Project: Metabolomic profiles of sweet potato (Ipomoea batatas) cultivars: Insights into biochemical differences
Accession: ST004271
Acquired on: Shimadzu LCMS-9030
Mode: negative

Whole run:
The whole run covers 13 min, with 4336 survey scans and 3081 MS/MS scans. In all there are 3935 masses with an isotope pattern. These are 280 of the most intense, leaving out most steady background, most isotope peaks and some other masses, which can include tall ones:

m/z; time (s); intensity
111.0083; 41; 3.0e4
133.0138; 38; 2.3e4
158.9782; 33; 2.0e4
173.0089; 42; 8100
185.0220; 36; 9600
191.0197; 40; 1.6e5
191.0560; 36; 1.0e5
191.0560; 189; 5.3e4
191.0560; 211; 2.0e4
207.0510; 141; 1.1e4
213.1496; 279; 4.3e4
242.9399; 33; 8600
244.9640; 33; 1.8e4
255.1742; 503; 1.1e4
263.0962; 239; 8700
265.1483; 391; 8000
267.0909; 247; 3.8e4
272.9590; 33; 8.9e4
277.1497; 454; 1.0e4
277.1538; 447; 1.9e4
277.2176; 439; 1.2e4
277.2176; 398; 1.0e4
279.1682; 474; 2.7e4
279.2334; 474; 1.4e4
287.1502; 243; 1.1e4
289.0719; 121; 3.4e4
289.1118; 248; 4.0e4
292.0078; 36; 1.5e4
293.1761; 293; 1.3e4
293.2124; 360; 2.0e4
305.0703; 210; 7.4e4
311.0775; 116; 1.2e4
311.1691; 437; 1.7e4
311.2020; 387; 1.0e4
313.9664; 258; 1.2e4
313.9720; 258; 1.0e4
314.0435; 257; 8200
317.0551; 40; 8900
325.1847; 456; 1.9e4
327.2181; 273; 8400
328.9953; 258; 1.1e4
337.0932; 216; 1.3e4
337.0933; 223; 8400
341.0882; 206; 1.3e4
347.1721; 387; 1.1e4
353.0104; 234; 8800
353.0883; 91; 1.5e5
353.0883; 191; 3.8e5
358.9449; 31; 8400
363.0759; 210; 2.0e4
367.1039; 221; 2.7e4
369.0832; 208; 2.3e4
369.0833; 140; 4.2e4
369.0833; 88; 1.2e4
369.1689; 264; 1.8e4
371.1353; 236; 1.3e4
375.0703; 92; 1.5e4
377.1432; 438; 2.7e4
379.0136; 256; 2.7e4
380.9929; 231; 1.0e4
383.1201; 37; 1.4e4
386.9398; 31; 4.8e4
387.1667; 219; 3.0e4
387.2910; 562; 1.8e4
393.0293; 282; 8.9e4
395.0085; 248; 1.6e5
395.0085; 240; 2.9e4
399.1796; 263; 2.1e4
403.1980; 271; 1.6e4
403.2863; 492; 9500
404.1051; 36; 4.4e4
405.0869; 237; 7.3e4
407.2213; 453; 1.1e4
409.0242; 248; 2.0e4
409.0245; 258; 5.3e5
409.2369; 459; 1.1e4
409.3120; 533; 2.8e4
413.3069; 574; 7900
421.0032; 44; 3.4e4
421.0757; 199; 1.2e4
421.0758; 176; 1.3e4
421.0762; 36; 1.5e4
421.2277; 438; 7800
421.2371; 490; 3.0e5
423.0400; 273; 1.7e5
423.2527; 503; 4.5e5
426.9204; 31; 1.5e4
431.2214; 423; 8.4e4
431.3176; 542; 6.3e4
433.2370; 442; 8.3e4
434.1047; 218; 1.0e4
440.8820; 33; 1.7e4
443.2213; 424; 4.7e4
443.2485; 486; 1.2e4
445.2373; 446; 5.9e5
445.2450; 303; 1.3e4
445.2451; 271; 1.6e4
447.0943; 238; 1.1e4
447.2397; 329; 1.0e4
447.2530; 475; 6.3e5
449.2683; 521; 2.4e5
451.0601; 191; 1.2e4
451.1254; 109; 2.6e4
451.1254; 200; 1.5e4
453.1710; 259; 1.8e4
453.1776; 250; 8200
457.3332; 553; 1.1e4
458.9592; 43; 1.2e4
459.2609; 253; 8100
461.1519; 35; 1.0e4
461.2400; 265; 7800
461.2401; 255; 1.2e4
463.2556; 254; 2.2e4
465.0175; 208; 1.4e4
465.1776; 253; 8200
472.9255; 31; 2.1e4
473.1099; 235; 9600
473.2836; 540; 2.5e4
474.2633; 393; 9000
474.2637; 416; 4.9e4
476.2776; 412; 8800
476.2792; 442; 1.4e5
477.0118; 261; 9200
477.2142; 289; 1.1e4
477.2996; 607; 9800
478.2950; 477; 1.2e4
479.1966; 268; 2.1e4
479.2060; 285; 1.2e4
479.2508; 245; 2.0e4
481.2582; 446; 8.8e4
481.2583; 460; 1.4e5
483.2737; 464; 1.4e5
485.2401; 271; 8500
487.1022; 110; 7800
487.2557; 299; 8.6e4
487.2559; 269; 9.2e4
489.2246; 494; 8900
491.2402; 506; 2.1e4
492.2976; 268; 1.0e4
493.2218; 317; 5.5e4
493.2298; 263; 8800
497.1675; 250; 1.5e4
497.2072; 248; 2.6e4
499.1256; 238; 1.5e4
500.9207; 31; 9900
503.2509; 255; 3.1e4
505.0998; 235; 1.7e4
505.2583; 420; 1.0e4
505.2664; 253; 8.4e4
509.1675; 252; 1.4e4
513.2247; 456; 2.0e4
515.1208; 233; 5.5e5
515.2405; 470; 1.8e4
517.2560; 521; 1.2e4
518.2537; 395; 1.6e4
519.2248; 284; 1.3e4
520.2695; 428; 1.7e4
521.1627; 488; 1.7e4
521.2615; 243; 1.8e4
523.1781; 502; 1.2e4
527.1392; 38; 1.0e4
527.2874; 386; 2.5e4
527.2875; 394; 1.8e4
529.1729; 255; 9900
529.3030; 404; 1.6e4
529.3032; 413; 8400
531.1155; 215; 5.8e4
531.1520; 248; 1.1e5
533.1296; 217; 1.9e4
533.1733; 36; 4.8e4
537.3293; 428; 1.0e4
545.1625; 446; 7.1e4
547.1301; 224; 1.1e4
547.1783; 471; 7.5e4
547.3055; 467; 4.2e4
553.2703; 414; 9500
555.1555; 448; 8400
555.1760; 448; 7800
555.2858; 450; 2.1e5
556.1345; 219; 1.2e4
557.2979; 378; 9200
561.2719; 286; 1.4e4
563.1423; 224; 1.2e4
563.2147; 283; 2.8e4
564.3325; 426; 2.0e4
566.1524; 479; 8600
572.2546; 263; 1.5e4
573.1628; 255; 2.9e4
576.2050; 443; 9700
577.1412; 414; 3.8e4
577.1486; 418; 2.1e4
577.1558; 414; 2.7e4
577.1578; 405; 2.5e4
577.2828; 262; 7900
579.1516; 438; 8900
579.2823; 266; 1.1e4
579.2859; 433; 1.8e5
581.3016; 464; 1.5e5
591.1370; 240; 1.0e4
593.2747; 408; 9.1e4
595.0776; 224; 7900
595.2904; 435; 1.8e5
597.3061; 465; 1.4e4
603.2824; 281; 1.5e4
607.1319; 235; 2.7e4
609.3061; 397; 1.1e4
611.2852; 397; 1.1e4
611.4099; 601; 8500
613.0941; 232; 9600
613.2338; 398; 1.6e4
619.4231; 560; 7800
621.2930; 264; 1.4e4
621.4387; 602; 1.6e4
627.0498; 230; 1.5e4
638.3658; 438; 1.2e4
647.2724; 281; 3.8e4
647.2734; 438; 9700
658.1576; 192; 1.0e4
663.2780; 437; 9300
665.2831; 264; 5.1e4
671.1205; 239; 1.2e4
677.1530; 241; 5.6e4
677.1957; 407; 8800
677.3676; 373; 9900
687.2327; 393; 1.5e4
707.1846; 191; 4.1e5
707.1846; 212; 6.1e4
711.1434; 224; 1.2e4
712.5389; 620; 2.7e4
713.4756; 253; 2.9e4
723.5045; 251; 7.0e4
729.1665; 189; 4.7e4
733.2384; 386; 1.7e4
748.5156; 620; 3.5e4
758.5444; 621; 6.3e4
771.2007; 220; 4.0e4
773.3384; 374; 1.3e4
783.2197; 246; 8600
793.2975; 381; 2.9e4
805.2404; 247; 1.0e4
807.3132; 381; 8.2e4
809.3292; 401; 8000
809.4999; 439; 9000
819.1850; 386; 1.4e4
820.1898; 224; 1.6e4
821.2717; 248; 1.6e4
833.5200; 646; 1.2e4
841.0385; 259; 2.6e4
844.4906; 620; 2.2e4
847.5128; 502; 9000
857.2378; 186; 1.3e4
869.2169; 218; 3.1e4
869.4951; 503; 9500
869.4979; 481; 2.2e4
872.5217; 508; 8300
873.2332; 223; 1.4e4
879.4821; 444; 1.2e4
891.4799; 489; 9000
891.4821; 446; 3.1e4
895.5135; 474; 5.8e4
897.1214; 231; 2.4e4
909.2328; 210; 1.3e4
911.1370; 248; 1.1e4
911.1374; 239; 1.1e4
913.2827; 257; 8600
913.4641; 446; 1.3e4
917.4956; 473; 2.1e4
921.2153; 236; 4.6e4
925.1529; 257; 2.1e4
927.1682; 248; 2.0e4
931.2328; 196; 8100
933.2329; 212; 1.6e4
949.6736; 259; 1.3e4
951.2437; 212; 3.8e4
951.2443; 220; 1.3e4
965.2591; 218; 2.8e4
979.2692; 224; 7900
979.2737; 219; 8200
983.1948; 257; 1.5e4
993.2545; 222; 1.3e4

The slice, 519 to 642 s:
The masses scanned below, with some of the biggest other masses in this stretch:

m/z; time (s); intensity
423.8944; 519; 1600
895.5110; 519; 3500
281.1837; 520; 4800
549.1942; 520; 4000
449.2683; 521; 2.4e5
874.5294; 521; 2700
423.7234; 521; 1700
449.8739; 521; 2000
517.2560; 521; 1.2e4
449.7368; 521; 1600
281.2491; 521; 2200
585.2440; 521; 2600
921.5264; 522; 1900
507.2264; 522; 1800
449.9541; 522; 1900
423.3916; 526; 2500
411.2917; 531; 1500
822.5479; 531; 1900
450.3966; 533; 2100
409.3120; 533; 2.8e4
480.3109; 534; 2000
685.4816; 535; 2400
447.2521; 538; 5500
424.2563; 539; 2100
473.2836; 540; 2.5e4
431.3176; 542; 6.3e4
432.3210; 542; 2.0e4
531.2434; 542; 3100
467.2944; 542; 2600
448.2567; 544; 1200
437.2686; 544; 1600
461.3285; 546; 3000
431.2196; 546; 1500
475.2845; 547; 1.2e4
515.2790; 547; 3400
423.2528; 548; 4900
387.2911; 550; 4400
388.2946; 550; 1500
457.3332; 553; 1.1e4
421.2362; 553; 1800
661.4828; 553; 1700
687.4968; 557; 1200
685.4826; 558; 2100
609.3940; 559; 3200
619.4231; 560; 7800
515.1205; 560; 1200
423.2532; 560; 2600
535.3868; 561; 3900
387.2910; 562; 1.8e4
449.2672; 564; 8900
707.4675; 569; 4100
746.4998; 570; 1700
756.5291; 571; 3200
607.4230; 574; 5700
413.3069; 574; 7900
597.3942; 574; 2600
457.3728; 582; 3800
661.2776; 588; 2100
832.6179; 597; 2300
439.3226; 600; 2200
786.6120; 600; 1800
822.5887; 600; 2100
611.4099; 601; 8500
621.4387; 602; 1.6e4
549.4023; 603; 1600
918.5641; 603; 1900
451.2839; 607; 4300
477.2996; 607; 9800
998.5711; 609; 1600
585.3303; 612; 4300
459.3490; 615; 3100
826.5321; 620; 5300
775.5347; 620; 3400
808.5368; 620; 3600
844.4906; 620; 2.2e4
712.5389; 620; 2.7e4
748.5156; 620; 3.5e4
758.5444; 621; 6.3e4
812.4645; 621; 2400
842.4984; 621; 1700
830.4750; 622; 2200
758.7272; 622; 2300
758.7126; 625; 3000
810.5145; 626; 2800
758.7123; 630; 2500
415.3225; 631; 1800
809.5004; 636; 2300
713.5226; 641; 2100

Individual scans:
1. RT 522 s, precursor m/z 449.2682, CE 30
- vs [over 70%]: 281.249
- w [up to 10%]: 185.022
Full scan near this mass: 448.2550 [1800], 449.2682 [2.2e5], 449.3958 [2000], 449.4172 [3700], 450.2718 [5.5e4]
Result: Ion C22H42O7P-, likely [M-H]- of C22H43O7P; structure open. Likely class: Glycerophospholipids.
Structure candidates for C22H43O7P [M-H]-, most likely first: CCCCCCCCC=CCCCCCCCC(=O)OCC(O)COP(=O)(O)OC (47%); CCCCCCCCC=CCCCCCCCC(=O)OC(CO)COP(=O)(O)OC (17%); (2-methoxy-3-phosphonooxypropyl) (Z)-octadec-9-enoate, CCCCCCCCC=CCCCCCCCC(=O)OCC(COP(=O)(O)O)OC (4%); other (32%)
Assigned peaks: 281.249 C18H33O2- loss of C4H9O5P

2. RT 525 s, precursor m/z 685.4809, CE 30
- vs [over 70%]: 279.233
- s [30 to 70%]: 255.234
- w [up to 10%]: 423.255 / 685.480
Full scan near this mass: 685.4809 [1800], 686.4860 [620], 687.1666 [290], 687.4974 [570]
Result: Ion C38H70O8P-, likely [M-H]- of C38H71O8P; structure open.
Structure candidates for C38H71O8P [M-H]-, most likely first: CCCCCC=CCC=CCCCCCCCC(=O)OCC(COP(=O)(O)OC)OC(=O)CCCCCCCCCCCCCCC (in silico) (13%); CCCCCCC=CCCCCCCCC(=O)OCC(COP(=O)(O)OC)OC(=O)CCCCCCCC=CCCCCCCCC (11%); CCCCCCCC=CCCCCCCCC(=O)OCC(COP(=O)(O)OC)OC(=O)CCCCCCCC=CCCCCCCC (4%); other (72%)
Assigned peaks: 279.233 C18H31O2-; 685.480 precursor

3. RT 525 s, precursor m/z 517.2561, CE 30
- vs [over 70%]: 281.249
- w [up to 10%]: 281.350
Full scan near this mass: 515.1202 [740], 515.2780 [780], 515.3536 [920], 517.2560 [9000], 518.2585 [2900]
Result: Appears at about the same time as scan 1, and the two masses fit one molecule, C22H43O7P, as [M-H]- there and [M-H+HCOONa]- here. So this ion is probably C23H43NaO9P-.
Assigned peaks: 281.249 C18H33O2-

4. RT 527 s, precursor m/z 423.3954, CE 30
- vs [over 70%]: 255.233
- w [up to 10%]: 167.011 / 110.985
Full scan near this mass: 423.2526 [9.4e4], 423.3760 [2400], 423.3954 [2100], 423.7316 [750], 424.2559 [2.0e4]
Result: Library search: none. Tentative formulas, best first: C26H51N2O2-, score 0.20. The spectrum may be mixed.

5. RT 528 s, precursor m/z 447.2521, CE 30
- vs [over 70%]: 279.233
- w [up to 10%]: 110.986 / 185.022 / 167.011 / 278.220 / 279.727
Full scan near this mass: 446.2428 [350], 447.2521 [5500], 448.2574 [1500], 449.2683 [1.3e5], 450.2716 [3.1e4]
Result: Tentatively CCCCCC=CCC=CCCCCCCCC(=O)OCC(O)COP(=O)(O)OC or a related isomer (C22H41O7P, [M-H]-). Likely class: Glycerophospholipids.
Assigned peaks: 279.233 C18H31O2- loss of C4H9O5P

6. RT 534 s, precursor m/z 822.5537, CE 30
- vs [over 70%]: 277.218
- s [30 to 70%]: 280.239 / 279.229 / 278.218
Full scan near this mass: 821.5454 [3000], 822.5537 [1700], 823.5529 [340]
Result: The ion is C43H81ClNO11-. Another ion of the same compound would help confirm this.

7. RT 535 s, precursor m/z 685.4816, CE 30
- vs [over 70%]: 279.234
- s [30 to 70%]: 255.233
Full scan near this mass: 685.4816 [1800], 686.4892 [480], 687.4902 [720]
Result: The ion is C38H70O8P-. This scan alone may not settle the call.

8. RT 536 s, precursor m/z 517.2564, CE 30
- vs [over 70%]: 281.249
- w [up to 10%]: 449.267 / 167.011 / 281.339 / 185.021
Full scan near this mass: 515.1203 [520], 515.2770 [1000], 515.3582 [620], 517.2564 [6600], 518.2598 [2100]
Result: This mass peaks at the same time as that of scan 1, and the two masses fit one molecule, C22H43O7P, as [M-H]- there and [M-H+HCOONa]- here. The ion is then C23H43NaO9P-.
Assigned peaks: 281.249 C18H33O2-; 449.267 C22H42O7P- loss of CHNaO2

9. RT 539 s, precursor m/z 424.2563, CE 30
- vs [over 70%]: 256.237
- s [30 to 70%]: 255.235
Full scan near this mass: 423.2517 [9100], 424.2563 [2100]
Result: Ion formula probably C20H40O7P-. The selected precursor is its M+1 isotope peak.

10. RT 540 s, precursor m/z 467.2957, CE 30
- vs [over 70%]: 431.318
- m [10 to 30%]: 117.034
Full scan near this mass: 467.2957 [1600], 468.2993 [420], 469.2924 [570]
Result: Ion formula probably C27H44ClO4-.

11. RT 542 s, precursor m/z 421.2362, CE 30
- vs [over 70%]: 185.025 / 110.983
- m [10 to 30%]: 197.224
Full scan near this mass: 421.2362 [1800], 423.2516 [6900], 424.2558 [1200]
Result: Ion formula probably C20H38O7P-. This scan alone may not settle the call.

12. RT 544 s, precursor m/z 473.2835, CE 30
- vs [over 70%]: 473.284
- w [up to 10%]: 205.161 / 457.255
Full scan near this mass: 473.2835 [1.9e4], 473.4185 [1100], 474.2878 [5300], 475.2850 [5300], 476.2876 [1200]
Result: The ion is C28H42O4P-. This scan alone may not settle the call.

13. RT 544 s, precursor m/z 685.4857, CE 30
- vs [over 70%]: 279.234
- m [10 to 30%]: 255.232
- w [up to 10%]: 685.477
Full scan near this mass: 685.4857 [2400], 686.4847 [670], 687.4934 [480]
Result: The ion is C38H70O8P-.

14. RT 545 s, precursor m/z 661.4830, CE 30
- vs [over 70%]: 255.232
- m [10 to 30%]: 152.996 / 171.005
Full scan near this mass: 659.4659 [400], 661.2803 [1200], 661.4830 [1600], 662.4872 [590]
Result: Ion C36H70O8P-, likely [M-H]- of C36H71O8P; structure open.
Assigned peaks: 152.996 C3H6O5P-; 255.232 C16H31O2-

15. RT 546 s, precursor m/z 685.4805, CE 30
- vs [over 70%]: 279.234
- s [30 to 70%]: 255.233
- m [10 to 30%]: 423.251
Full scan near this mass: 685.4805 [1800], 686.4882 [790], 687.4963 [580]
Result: Ion C38H70O8P-, likely [M-H]- of C38H71O8P; structure open.

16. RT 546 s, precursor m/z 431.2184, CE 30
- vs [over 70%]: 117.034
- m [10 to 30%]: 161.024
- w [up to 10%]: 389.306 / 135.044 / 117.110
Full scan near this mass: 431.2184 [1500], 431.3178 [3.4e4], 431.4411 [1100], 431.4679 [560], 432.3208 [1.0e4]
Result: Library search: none. Tentative formulas, best first: C23H31N2O6-, score 0.09. The spectrum may be mixed.

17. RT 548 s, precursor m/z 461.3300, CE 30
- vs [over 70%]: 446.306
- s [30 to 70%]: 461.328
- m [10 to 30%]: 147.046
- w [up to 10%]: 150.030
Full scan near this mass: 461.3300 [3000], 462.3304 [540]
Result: The ion is C28H45O5-. This scan alone may not settle the call.

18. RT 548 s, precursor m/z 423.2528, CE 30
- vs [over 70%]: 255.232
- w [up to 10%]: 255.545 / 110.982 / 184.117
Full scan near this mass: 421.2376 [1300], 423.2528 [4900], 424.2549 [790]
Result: Ion formula probably C20H40O7P-. This scan alone may not settle the call.
Structure candidates for C20H41O7P [M-H]-, most likely first: CCCCCCCCCCCCCCCC(=O)OCC(O)COP(=O)(O)OC (26%); (2-methoxy-3-phosphonooxypropyl) hexadecanoate, CCCCCCCCCCCCCCCC(=O)OCC(COP(=O)(O)O)OC (5%); (4-hexadecanoyloxy-4,4-dihydroxybutyl)phosphonic acid, CCCCCCCCCCCCCCCC(=O)OC(O)(O)CCCP(=O)(O)O (4%); other (65%)
Assigned peaks: 255.232 C16H31O2- loss of C4H9O5P

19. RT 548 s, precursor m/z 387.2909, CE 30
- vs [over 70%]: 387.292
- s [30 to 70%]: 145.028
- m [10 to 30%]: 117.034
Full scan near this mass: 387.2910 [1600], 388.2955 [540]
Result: The ion is C25H39O3-. This scan alone may not settle the call.

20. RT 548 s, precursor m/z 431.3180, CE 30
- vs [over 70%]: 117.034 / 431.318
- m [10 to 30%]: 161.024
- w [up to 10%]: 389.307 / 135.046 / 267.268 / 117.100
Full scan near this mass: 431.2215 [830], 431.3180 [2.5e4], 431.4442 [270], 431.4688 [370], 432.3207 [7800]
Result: Ion C27H43O4-, likely [M-H]- of C27H44O4; structure open.
Assigned peaks: 117.034 C8H5O-; 161.024 C9H5O3-; 389.307 C25H41O3- loss of C2H2O; 431.318 precursor

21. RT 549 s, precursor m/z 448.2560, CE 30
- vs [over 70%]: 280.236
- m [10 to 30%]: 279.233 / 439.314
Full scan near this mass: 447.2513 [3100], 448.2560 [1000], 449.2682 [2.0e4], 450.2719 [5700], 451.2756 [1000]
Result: The ion is C22H40O7P-. The selected precursor is its M+1 isotope peak.

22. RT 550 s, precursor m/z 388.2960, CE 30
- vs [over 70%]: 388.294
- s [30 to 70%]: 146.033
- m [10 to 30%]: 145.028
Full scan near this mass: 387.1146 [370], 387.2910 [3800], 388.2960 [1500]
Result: Ion formula probably C25H39O3-. The selected precursor is its M+1 isotope peak.

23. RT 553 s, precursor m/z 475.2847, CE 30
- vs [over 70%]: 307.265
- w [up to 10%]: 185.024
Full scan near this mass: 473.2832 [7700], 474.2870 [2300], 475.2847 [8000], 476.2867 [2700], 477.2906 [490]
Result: Ion C24H44O7P-, likely [M-H]- of C24H45O7P; structure open. This scan alone may not settle the call.
Structure candidates for C24H45O7P [M-H]-, most likely first: CCCCCC=CCC=CCCCCCCCCCC(=O)OCC(O)COP(=O)(O)OC (in silico) (10%); other (90%)
Assigned peaks: 307.265 C20H35O2- loss of C4H9O5P

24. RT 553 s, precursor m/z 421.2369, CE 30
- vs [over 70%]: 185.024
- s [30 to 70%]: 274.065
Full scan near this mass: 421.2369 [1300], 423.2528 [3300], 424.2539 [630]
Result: The ion is C20H38O7P-. This scan alone may not settle the call.

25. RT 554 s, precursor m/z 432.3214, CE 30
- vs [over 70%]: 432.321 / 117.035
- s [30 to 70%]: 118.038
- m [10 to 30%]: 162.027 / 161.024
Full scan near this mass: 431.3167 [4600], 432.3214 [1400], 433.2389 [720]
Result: Ion C27H43O4-, likely [M-H]- of C27H44O4; structure open. The selected precursor is its M+1 isotope peak.

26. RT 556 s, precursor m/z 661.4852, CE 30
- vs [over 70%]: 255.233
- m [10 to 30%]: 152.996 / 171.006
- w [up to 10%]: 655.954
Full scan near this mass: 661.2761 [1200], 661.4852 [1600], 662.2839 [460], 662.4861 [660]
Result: Ion C36H70O8P-, likely [M-H]- of C36H71O8P; structure open. Likely class: Glycerophospholipids.
Assigned peaks: 152.996 C3H6O5P-; 171.006 C3H8O6P-; 255.233 C16H31O2-

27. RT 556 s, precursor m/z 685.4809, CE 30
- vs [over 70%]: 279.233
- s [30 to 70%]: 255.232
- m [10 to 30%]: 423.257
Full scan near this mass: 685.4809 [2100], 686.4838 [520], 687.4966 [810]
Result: Ion C38H70O8P-, likely [M-H]- of C38H71O8P; structure open. Likely class: Glycerophospholipids.
Structure candidates for C38H71O8P [M-H]-, most likely first: CCCCCC=CCC=CCCCCCCCC(=O)OCC(COP(=O)(O)OC)OC(=O)CCCCCCCCCCCCCCC (in silico) (13%); CCCCCCC=CCCCCCCCC(=O)OCC(COP(=O)(O)OC)OC(=O)CCCCCCCC=CCCCCCCCC (11%); CCCCCCCC=CCCCCCCCC(=O)OCC(COP(=O)(O)OC)OC(=O)CCCCCCCC=CCCCCCCC (4%); other (72%)
Assigned peaks: 255.232 C16H31O2-; 279.233 C18H31O2-

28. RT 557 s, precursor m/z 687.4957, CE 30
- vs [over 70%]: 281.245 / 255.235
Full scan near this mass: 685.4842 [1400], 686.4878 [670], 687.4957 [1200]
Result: Ion formula probably C38H72O8P-. This scan alone may not settle the call. Some main peaks are unassigned, so the spectrum may be mixed.

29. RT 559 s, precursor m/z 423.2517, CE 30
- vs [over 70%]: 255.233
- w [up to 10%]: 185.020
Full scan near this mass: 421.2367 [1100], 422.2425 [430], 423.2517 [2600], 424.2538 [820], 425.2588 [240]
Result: Ion C20H40O7P-, likely [M-H]- of C20H41O7P; structure open. Likely class: Glycerophospholipids.
Structure candidates for C20H41O7P [M-H]-, most likely first: CCCCCCCCCCCCCCCC(=O)OCC(O)COP(=O)(O)OC (46%); CCCCCCCCCCCCCCCC(=O)OC(CO)COP(=O)(O)OC (in silico) (4%); other (50%)
Assigned peaks: 255.233 C16H31O2- loss of C4H9O5P

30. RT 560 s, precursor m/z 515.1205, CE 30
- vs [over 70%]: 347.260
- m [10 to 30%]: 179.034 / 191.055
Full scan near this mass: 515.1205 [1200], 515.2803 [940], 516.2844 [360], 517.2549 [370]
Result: The ion is C25H23O12-. This scan alone may not settle the call. Some main peaks are unassigned, so the spectrum may be mixed.

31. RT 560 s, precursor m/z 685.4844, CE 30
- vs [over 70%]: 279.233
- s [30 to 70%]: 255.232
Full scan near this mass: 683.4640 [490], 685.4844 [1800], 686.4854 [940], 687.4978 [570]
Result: Ion C38H70O8P-, likely [M-H]- of C38H71O8P; structure open. Likely class: Glycerophospholipids.
Assigned peaks: 279.233 C18H31O2-

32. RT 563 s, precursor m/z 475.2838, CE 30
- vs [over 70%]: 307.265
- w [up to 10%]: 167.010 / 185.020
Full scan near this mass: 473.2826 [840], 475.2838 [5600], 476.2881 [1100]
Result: Ion C24H44O7P-, likely [M-H]- of C24H45O7P; structure open.
Structure candidates for C24H45O7P [M-H]-, most likely first: CCCCCC=CCC=CCCCCCCCCCC(=O)OCC(O)COP(=O)(O)OC (in silico) (13%); other (87%)
Assigned peaks: 307.265 C20H35O2- loss of C4H9O5P

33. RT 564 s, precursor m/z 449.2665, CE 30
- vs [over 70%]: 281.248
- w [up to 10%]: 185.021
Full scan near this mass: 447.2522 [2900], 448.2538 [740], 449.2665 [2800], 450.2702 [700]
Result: Tentatively CCCCCCCCC=CCCCCCCCC(=O)OCC(O)COP(=O)(O)OC or a related isomer (C22H43O7P, [M-H]-).
Structure candidates for C22H43O7P [M-H]-, most likely first: CCCCCCCCC=CCCCCCCCC(=O)OCC(O)COP(=O)(O)OC (28%); CCCCCCCCC=CCCCCCCCC(=O)OC(CO)COP(=O)(O)OC (19%); (2-methoxy-3-phosphonooxypropyl) (Z)-octadec-9-enoate, CCCCCCCCC=CCCCCCCCC(=O)OCC(COP(=O)(O)O)OC (4%); other (49%)
Assigned peaks: 185.021 C4H10O6P-; 281.248 C18H33O2- loss of C4H9O5P

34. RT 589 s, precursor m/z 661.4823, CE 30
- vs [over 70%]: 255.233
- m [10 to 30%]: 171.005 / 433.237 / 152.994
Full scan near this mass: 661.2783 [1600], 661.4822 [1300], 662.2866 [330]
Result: Ion C36H70O8P-, likely [M-H]- of C36H71O8P; structure open. Likely class: Glycerophospholipids. The spectrum may be mixed.
Assigned peaks: 255.233 C16H31O2-; 433.237 C21H38O7P-

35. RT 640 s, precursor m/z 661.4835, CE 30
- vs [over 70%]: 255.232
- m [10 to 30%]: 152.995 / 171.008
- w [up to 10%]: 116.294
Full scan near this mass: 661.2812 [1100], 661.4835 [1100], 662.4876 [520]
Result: Ion C36H70O8P-, likely [M-H]- of C36H71O8P; structure open.
Assigned peaks: 152.995 C3H6O5P-; 255.232 C16H31O2-

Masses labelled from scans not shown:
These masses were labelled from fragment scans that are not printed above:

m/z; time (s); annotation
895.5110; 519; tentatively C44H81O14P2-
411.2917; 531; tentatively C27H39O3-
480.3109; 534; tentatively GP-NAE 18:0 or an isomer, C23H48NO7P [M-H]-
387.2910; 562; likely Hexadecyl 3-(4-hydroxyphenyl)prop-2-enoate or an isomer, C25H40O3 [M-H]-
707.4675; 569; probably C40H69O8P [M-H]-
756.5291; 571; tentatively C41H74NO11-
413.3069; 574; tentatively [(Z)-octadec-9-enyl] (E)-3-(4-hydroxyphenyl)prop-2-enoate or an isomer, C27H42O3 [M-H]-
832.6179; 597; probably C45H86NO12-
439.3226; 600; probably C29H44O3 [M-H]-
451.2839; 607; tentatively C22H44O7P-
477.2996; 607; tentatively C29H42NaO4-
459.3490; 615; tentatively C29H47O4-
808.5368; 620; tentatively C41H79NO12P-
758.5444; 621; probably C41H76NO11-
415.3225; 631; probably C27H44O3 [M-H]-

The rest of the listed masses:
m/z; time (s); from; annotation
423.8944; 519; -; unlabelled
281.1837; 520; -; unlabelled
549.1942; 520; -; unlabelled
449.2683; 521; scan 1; probably C22H43O7P [M-H]-
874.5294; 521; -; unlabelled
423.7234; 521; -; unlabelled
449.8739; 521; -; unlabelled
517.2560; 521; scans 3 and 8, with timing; probably [M-H+HCOONa]- of the molecule that gives 449.2683 (C22H43O7P)
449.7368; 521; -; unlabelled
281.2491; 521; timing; probably an in-source fragment of the molecule that gives 449.2683 (C22H43O7P)
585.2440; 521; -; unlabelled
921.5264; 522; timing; probably [2M+Na-2H]- of the molecule that gives 449.2683 (C22H43O7P)
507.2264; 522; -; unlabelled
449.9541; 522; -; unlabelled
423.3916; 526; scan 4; unlabelled
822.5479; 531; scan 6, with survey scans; probably an isotope peak of 821.5444, and not the ion that its scan alone suggests
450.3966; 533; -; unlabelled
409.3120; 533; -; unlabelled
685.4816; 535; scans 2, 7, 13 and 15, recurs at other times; probably C38H71O8P [M-H]- (perhaps background, or a peak's tail)
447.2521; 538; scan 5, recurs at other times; tentatively CCCCCC=CCC=CCCCCCCCC(=O)OCC(O)COP(=O)(O)OC or an isomer, C22H41O7P [M-H]- (perhaps background, or a peak's tail)
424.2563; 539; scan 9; perhaps an isotope peak of C20H40O7P-
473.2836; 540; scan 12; probably C28H42O4P-
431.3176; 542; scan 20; probably C27H44O4 [M-H]-
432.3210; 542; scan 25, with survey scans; probably an isotope peak of 431.3176
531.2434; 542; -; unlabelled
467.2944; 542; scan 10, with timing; probably [M+Cl]- of the molecule that gives 431.3176 (C27H44O4)
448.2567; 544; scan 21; perhaps an isotope peak of C22H40O7P-
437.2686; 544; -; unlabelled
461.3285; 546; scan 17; probably C28H45O5-
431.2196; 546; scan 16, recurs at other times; unlabelled (perhaps background, or a peak's tail)
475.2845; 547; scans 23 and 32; probably C24H45O7P [M-H]-
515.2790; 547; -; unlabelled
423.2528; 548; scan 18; tentatively C20H40O7P-
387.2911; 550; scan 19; probably C25H39O3-
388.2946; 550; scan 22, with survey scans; probably an isotope peak of 387.2911
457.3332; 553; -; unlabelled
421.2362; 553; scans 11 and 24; tentatively C20H38O7P-
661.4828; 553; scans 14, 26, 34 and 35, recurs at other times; probably C36H71O8P [M-H]- (perhaps background, or a peak's tail)
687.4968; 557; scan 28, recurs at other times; tentatively C38H72O8P- (the spectrum may be mixed) (perhaps background, or a peak's tail)
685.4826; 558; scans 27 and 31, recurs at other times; probably C38H71O8P [M-H]- (perhaps background, or a peak's tail)
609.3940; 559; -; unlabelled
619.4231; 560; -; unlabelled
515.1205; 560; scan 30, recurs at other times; probably C25H23O12- (the spectrum may be mixed) (perhaps background, or a peak's tail)
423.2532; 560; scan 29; probably C20H41O7P [M-H]-
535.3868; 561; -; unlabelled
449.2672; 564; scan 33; tentatively CCCCCCCCC=CCCCCCCCC(=O)OCC(O)COP(=O)(O)OC or an isomer, C22H43O7P [M-H]-
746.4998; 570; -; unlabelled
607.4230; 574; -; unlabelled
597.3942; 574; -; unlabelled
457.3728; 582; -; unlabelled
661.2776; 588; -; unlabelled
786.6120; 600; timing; probably [M-H]- of the molecule that gives 832.6179 (C44H85NO10)
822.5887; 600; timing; probably [M+Cl]- of the molecule that gives 832.6179 (C44H85NO10)
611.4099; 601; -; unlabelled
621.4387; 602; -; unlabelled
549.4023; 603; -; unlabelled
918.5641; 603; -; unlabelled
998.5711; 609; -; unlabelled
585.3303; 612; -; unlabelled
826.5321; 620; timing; probably [M+HCOO+HCOONa]- of the molecule that gives 758.5444 (C40H75NO9)
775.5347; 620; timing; probably [M+NO3]- of the molecule that gives 758.5444 (C40H75NO9)
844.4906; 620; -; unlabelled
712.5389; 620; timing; probably [M-H]- of the molecule that gives 758.5444 (C40H75NO9)
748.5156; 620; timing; probably [M+Cl]- of the molecule that gives 758.5444 (C40H75NO9)
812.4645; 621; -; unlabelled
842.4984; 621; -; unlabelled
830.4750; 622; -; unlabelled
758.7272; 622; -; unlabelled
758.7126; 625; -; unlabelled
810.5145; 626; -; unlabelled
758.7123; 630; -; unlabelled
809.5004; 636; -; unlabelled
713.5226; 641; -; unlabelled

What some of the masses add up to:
- At 521 s, 4 masses probably come from one molecule, C22H43O7P: 449.2683 [M-H]-, 517.2560 [M-H+HCOONa]-, 921.5264 [2M+Na-2H]- and 281.2491 fragment.
- At 542 s, 2 masses probably come from one molecule, C27H44O4: 431.3176 [M-H]- and 467.2944 [M+Cl]-.
- At 597 s, 3 masses probably come from one molecule, C44H85NO10: 832.6179 [M+HCOO]-, 786.6120 [M-H]- and 822.5887 [M+Cl]-.
- At 621 s, 5 masses probably come from one molecule, C40H75NO9: 758.5444 [M+HCOO]-, 712.5389 [M-H]-, 748.5156 [M+Cl]-, 775.5347 [M+NO3]- and 826.5321 [M+HCOO+HCOONa]-.